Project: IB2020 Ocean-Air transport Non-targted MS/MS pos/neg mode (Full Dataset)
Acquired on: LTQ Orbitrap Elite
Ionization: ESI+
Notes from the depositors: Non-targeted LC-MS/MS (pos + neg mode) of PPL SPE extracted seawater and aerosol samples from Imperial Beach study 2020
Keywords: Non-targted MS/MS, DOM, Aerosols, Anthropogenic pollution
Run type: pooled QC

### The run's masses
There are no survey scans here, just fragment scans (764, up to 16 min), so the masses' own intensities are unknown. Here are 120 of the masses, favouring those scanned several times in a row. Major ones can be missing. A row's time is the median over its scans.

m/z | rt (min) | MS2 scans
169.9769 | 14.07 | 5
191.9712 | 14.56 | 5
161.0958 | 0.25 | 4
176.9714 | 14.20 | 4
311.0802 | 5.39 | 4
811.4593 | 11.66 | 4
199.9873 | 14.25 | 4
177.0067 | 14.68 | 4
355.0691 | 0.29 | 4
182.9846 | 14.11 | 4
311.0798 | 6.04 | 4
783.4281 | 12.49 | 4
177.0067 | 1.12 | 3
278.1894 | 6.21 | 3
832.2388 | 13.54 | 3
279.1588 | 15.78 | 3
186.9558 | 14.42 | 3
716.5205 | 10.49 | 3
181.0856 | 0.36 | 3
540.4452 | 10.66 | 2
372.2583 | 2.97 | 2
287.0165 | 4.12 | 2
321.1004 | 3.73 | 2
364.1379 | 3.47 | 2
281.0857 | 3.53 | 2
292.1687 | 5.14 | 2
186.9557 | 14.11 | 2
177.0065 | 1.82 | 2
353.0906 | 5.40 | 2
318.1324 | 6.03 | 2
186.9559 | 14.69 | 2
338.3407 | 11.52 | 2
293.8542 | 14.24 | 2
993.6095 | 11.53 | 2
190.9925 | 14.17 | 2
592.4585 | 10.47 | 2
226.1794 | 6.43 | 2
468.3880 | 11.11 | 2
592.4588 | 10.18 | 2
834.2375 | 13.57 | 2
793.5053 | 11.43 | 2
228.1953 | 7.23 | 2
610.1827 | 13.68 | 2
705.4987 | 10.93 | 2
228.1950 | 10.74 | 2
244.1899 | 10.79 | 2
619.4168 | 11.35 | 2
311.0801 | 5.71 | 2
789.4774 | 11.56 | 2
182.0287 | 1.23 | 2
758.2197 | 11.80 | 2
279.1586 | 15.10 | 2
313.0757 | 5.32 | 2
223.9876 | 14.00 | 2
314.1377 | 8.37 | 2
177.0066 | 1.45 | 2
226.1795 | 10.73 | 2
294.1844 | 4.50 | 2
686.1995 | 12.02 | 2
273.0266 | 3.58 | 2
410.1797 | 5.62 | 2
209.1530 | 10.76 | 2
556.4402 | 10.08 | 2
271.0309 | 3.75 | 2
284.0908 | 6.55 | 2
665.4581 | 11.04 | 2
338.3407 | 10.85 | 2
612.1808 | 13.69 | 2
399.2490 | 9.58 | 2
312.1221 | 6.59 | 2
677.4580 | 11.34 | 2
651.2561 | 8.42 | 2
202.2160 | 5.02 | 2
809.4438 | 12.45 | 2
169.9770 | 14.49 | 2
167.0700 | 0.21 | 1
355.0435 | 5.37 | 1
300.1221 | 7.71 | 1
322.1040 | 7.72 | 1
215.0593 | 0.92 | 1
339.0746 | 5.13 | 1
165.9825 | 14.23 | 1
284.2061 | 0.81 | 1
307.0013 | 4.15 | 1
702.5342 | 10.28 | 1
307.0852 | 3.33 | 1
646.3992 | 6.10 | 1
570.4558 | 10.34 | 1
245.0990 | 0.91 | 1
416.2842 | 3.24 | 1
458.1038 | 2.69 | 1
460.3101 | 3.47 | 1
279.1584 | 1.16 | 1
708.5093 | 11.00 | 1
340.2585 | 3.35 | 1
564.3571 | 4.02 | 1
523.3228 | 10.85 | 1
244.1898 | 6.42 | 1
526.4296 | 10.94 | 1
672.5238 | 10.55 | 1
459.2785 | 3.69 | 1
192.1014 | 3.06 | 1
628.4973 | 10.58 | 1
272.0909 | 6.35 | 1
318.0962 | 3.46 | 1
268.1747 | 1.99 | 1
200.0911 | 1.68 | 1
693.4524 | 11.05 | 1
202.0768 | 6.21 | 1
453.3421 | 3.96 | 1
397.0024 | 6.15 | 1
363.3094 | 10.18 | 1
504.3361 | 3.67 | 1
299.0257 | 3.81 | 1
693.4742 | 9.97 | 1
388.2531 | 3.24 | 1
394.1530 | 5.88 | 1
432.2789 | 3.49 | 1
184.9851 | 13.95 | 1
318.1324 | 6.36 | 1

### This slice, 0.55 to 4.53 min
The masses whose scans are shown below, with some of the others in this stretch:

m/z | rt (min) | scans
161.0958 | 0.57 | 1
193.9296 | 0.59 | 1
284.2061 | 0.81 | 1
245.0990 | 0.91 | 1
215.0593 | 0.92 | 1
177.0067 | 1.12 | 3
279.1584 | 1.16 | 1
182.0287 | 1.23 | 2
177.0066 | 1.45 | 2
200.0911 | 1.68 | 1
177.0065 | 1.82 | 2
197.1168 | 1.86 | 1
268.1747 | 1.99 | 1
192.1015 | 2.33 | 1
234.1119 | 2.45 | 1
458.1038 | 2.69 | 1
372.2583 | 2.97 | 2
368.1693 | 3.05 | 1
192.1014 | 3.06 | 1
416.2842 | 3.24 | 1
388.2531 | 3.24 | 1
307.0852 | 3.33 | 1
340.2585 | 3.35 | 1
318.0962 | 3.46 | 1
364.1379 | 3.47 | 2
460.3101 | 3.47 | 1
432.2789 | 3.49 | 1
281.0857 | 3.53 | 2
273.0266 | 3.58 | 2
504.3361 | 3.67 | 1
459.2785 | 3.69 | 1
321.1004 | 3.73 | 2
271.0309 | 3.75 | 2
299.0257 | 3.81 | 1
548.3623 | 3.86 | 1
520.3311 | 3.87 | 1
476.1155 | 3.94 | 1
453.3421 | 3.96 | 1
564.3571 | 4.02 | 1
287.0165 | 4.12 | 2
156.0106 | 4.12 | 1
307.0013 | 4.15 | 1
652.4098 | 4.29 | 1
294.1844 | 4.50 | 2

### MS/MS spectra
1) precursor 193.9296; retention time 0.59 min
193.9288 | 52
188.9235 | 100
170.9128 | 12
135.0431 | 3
Reads as inorganic or metal-containing ion.

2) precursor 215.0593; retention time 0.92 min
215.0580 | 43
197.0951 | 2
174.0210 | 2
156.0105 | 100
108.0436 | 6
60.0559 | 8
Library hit: sulfaguanidine; C7H10N4O2S; [M+H]+; NC(N)=NS(=O)(=O)c1ccc(N)cc1.

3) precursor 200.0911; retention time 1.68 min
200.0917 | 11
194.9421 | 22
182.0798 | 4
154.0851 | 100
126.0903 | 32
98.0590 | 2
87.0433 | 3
Assigned ions: 154.0851 C8H12NO2+, 126.0903 C7H12NO+. Composition C9H14NO4+; not identified further. Class: Carboxylic acids and derivatives.

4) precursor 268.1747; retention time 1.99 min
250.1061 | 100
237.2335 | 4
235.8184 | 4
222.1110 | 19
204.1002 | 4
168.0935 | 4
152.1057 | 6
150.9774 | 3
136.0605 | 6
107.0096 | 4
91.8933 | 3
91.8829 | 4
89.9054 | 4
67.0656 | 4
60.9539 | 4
Fragments with one fitting formula: 136.0605 C5H6N5+.

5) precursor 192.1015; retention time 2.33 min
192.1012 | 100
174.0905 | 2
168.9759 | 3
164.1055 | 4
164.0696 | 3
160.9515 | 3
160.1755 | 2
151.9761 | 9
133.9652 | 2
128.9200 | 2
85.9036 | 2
Precursor loses H2O to 174.0905, CO to 164.1055, C2H4 to 164.0696. Fragment formulas: 174.0905 C11H12NO+, 164.1055 C10H14NO+, 164.0696 C9H10NO2+. Composition C11H14NO2+; not identified further.

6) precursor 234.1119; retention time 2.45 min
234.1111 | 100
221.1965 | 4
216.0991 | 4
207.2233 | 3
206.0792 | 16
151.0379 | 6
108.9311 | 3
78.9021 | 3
Precursor loses C2H4 to 206.0792. Assigned product ions: 206.0792 C11H12NO3+, 151.0379 C8H7O3+. Tentative composition C13H16NO3+.

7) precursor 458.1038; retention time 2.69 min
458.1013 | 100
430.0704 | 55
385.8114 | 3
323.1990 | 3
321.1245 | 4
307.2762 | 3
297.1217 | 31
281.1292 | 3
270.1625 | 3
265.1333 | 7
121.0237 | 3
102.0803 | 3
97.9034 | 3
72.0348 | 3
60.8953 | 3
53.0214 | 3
Precursor loses C2H4 to 430.0704. Formula candidates: C18H24N3O7S2+ 0.25.

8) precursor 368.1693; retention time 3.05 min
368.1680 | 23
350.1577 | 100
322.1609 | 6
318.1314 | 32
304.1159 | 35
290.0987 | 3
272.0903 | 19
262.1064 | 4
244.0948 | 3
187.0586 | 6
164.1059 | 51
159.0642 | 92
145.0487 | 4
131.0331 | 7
Assigned ions: 350.1577 C18H24NO6+, 318.1314 C17H20NO5+, 304.1159 C16H18NO5+, 272.0903 C15H14NO4+, 164.1059 C10H14NO+, 159.0642 C7H11O4+. Likely formula C18H25NO7 ([M+H]+, ion C18H26NO7+).

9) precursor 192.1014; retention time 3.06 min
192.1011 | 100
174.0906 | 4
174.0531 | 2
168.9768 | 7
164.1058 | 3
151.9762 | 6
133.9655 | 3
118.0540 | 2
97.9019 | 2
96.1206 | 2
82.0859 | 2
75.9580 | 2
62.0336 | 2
Precursor loses H2O to 174.0906, CO to 164.1058. Assigned product ions: 174.0906 C11H12NO+, 164.1058 C10H14NO+. Tentative composition C11H14NO2+.

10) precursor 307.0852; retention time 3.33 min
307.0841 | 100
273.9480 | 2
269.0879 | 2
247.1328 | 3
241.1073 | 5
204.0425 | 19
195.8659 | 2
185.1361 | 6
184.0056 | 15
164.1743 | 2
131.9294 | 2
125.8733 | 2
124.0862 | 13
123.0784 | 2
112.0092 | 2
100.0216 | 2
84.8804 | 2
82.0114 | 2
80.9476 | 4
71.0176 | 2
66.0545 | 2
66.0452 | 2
Tentatively Cc1cc(C)nc(NS(=O)(=O)c2ccc(NC=O)cc2)n1 (C13H14N4O3S, [M+H]+). A better scan would help confirm this.
Chance of each structure for C13H14N4O3S [M+H]+: Cc1cc(C)nc(NS(=O)(=O)c2ccc(NC=O)cc2)n1: 0.67; something else: 0.33

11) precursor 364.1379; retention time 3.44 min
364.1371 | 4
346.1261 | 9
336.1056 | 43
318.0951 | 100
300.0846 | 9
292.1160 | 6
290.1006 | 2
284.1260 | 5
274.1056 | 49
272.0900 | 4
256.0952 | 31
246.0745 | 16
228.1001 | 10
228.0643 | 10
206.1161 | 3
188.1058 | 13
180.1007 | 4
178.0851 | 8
Peaks explained: 336.1056 C16H18NO7+, 318.0951 C16H16NO6+, 274.1056 C15H16NO4+. Likely formula C18H21NO7 ([M+H]+, ion C18H22NO7+).

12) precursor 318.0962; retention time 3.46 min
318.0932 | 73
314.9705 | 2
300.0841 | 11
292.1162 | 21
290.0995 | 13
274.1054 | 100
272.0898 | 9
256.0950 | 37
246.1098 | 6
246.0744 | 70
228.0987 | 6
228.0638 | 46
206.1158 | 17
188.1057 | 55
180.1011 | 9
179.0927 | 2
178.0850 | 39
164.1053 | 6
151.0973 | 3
Fragments: 274.1054 C15H16NO4+, 246.0744 C13H12NO4+. Composition C16H16NO6+; not identified further.

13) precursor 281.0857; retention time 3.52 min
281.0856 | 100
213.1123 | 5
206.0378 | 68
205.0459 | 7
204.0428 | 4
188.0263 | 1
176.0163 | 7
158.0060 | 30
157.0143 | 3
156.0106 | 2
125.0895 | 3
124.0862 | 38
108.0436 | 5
Fragments with one fitting formula: 124.0862 C6H10N3+, 108.0436 C6H6NO+.

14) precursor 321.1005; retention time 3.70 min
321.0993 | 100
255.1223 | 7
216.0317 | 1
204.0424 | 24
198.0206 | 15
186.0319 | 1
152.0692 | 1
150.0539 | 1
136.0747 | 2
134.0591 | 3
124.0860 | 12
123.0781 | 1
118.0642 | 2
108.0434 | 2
Assigned ions: 255.1223 C14H15N4O+, 204.0424 C6H10N3O3S+, 198.0206 C8H8NO3S+, 124.0860 C6H10N3+. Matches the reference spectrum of N4-Acetylsulfamethazine. Formula C14H16N4O3S, ion [M+H]+, structure CC(O)=Nc1ccc(S(=O)(=O)Nc2nc(C)cc(C)n2)cc1. Regioisomers cannot be ruled out by MS2.

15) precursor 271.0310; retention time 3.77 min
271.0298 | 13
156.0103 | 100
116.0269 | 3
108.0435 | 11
Assigned ions: 156.0103 C6H6NO2S+, 108.0435 C6H6NO+. sulfamethizole, Cc1nnc(NS(=O)(=O)c2ccc(N)cc2)s1; C9H10N4O2S2, [M+H]+. No standard was run. Class: Benzene and substituted derivatives.
Chance of each structure for C9H10N4O2S2 [M+H]+: sulfamethizole, Cc1nnc(NS(=O)(=O)c2ccc(N)cc2)s1: 0.93; something else: 0.07

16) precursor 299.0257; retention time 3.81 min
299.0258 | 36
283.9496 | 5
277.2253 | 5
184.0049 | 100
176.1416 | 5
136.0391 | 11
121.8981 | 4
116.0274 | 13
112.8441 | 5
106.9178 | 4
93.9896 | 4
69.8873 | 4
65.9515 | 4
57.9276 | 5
Formula candidates: C10H11N4O3S2+ 0.13.

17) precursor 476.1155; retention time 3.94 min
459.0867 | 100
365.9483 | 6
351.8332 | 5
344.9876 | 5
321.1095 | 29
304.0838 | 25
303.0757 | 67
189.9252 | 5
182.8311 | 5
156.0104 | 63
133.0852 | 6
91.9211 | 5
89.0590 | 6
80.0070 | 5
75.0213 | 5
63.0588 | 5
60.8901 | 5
Fragments: 459.0867 C19H19N6O4S2+, 189.9252 C4NO4S2+, 156.0104 C6H6NO2S+. Likely formula C19H21N7O4S2 ([M+H]+, ion C19H22N7O4S2+).
Chance of each structure for C19H21N7O4S2 [M+H]+: Cc1cc(C)nc(NS(=O)(=O)c2ccc(NC(N)=NS(=O)(=O)c3ccc(N)cc3)cc2)n1 (in silico): 0.20; something else: 0.80

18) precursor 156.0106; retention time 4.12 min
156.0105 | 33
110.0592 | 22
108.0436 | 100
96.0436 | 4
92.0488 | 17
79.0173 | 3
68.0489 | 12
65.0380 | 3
Assigned product ions: 108.0436 C6H6NO+, 92.0488 C6H6N+, 68.0489 C4H6N+. Sulfanilic acid, Nc1ccc(S(=O)(=O)O)cc1; C6H7NO3S, [M+H-H2O]+. No standard was run. Class: Benzene and substituted derivatives.
Chance of each structure for C6H7NO3S [M+H-H2O]+: Sulfanilic acid, Nc1ccc(S(=O)(=O)O)cc1: 0.98; something else: 0.02

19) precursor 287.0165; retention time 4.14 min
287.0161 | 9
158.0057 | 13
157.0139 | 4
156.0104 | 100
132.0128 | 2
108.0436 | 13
Fragments with one fitting formula: 108.0436 C6H6NO+. Formula candidates: C15H6ClF2N2+ 0.16.

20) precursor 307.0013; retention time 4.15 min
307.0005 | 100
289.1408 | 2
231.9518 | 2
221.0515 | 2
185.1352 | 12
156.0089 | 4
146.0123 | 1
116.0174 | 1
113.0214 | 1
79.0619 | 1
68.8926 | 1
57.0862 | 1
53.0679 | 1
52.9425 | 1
Tentative composition C10H9ClN4NaO2S+. This ion alone may not settle the call.

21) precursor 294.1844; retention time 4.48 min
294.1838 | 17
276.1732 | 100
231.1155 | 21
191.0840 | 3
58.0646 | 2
Likely formula C20H23NO ([M+H]+, ion C20H24NO+). Class: Dibenzocycloheptenes.
Chance of each structure for C20H23NO [M+H]+: E-10-Hydroxyamitriptyline, CN(C)CCC=C1c2ccccc2CC(O)c2ccccc21: 0.49; CN(C)CCCC1(O)c2ccccc2C=Cc2ccccc21: 0.15; CN(C)CCCC1(O)C=c2ccccc2=Cc2ccccc21: 0.10; something else: 0.26

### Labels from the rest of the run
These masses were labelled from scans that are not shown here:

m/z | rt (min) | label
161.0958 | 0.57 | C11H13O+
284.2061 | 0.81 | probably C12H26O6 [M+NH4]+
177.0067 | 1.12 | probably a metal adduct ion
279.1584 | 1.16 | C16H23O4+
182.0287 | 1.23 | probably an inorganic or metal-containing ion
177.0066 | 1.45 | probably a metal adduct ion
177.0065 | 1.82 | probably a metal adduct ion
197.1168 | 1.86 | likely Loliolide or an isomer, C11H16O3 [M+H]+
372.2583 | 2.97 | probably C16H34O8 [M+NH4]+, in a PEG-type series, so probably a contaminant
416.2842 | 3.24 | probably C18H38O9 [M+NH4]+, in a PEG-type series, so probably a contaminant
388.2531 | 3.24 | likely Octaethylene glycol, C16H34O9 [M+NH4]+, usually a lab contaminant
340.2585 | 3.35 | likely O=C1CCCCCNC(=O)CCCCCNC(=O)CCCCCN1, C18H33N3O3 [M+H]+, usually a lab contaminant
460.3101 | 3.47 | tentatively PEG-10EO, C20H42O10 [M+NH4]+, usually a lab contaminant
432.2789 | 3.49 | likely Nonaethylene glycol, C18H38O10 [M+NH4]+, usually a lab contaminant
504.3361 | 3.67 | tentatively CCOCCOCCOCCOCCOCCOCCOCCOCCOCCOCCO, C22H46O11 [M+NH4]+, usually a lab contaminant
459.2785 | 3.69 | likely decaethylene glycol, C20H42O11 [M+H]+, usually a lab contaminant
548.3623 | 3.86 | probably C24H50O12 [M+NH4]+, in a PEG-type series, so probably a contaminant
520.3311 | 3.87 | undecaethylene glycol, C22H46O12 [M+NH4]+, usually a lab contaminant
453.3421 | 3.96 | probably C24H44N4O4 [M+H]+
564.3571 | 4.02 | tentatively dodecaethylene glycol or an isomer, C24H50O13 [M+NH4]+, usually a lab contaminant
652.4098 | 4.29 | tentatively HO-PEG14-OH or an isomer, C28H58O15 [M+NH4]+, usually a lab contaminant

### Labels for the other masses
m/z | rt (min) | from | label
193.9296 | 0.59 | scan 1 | probably an inorganic or metal-containing ion
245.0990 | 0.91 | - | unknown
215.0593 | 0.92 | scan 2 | putatively sulfaguanidine, C7H10N4O2S [M+H]+
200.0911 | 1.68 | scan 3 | C9H14NO4+
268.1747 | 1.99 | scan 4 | unknown
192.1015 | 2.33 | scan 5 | probably C11H14NO2+
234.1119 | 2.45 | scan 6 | tentatively C13H16NO3+
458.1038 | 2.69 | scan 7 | unknown
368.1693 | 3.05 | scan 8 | probably C18H25NO7 [M+H]+
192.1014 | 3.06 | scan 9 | tentatively C11H14NO2+
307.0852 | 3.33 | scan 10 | tentatively Cc1cc(C)nc(NS(=O)(=O)c2ccc(NC=O)cc2)n1, C13H14N4O3S [M+H]+
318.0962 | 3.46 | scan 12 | C16H16NO6+
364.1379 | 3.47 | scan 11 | probably C18H21NO7 [M+H]+
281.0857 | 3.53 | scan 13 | unknown
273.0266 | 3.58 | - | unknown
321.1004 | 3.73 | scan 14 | putatively N4-Acetylsulfamethazine, C14H16N4O3S [M+H]+
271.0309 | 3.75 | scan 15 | sulfamethizole, C9H10N4O2S2 [M+H]+, often an added standard
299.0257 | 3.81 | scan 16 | unknown
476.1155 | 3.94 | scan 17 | probably C19H21N7O4S2 [M+H]+
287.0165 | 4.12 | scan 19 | unknown
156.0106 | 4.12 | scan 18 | Sulfanilic acid, C6H7NO3S [M+H-H2O]+, usually a lab contaminant
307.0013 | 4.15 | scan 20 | tentatively C10H9ClN4NaO2S+
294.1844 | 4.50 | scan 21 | probably C20H23NO [M+H]+